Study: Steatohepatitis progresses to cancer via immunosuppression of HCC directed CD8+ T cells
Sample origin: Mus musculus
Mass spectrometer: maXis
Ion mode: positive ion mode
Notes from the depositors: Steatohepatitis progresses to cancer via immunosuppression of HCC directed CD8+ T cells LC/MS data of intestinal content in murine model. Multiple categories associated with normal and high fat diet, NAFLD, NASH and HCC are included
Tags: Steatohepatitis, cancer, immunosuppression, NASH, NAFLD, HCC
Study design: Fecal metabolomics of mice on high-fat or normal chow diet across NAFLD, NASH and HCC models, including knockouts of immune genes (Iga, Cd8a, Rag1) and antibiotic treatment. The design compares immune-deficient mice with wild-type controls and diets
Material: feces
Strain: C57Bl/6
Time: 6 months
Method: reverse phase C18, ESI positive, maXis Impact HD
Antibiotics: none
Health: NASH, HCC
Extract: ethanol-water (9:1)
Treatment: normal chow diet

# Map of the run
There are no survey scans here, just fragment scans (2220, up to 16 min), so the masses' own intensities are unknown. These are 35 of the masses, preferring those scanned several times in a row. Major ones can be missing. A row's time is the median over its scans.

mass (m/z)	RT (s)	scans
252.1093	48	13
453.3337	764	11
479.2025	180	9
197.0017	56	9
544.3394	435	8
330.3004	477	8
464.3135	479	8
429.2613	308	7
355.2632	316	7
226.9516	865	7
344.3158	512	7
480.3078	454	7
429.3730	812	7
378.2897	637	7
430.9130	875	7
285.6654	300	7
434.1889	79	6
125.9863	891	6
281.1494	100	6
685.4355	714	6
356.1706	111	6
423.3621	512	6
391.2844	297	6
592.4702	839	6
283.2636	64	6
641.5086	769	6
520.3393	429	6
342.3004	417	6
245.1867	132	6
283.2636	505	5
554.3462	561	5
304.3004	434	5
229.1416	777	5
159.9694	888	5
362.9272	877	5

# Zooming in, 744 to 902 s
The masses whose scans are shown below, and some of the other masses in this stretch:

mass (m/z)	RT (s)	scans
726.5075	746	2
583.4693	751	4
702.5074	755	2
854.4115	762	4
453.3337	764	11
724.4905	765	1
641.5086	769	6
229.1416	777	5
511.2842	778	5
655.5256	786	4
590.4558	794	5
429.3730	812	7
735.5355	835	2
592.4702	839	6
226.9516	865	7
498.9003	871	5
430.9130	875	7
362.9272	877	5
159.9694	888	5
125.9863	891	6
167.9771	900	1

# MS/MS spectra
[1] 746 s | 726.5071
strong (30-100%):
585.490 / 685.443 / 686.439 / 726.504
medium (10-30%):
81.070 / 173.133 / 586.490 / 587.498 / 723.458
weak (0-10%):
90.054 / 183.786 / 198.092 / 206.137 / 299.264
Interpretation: [M+H]+ of PE 35:4, C40H72NO8P (rule-based lipid annotation).
Fragment ions:
- 81.070 = C6H9+
- 90.054 = C3H8NO2+
- 173.133 = C13H17+
- 198.092 = C13H12NO+
- 206.137 = C9H20NO4+
- 585.490 = C38H65O4+
- 726.504 = C40H73NO8P+ (precursor)

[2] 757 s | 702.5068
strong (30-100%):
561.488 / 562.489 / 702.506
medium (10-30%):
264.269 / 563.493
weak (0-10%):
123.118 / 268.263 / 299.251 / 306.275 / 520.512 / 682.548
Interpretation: phosphatidylethanolamine; PE 33:2; C38H72NO8P; [M+H]+.
Fragment ions:
- 123.118 = C9H15+
- 264.269 = C18H34N+
- 268.263 = C17H34NO+
- 520.512 = C34H66NO2+
- 561.488 = C36H65O4+
- 702.506 = C38H73NO8P+ (precursor)

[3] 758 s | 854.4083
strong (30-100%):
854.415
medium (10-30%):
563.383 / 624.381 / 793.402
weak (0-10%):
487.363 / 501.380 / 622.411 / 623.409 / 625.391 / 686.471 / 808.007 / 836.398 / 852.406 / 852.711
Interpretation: Neutral losses: H2O to 836.398.

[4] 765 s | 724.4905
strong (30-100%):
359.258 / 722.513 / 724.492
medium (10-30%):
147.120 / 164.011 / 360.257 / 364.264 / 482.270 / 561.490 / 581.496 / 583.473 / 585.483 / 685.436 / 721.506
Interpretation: Tentative composition C38H72NNaO8P+. Another ion of the same compound would help confirm this. Confidence 0.64.

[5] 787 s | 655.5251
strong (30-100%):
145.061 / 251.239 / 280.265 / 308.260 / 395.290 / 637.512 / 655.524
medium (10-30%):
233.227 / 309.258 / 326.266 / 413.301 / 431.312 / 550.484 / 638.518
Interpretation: C37H71N2O7+; most likely C37H70N2O7 as [M+H]+. No structure assigned. Confidence 0.96. Likely class: Carboxylic acids and derivatives.
Fragment ions:
- 145.061 = C5H9N2O3+
- 233.227 = C17H29+
- 251.239 = C17H31O+
- 280.265 = C18H34NO+
- 308.260 = C19H34NO2+
- 309.258 = C23H33+
- 326.266 = C19H36NO3+
- 395.290 = C22H39N2O4+
- 413.301 = C22H41N2O5+
- 431.312 = C22H43N2O6+
- 550.484 = C34H64NO4+
- 637.512 = C37H69N2O6+ (loss of H2O)
- 655.524 = C37H71N2O7+ (precursor)
Possible structures for C37H70N2O7 [M+H]+ (probability):
- CC(C)CCCCCCCCCCCC(=O)OC(CCCCCCCCCCCC(C)C)CC(=O)NCC(=O)NC(CO)C(=O)O, p=0.49
- NAGlySer 15:0/17:0, CCCCCCCCCCCCCCC(=O)OC(CCCCCCCC)CCCCCCCC(=O)NCC(=O)NC(CO)C(=O)O, p=0.05
- other, p=0.46

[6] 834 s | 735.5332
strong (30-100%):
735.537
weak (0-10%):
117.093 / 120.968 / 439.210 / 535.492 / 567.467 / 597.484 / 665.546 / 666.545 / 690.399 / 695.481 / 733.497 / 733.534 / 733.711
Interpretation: Tentative composition C43H76O7P+. Another ion of the same compound would help confirm this.

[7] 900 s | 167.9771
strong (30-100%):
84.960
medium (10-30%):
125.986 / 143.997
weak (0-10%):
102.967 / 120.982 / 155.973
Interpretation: Reads as inorganic or metal-containing ion. Confidence 0.80.

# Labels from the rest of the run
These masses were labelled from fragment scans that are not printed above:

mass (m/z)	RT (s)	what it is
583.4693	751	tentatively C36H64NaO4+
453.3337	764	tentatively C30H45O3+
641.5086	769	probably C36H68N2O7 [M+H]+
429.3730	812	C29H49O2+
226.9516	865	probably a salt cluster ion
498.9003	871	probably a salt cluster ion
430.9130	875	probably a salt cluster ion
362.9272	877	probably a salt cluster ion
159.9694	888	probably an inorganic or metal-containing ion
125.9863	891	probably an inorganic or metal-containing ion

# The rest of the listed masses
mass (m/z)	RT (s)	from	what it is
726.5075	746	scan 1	PE 35:4, C40H72NO8P [M+H]+
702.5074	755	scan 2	PE 33:2, C38H72NO8P [M+H]+
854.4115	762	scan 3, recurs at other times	no label (perhaps background, or a peak's tail)
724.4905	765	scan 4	tentatively C38H72NNaO8P+
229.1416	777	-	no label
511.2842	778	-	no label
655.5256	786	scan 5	probably C37H70N2O7 [M+H]+
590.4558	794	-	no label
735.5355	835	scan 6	tentatively C43H76O7P+
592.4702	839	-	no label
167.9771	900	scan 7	probably an inorganic or metal-containing ion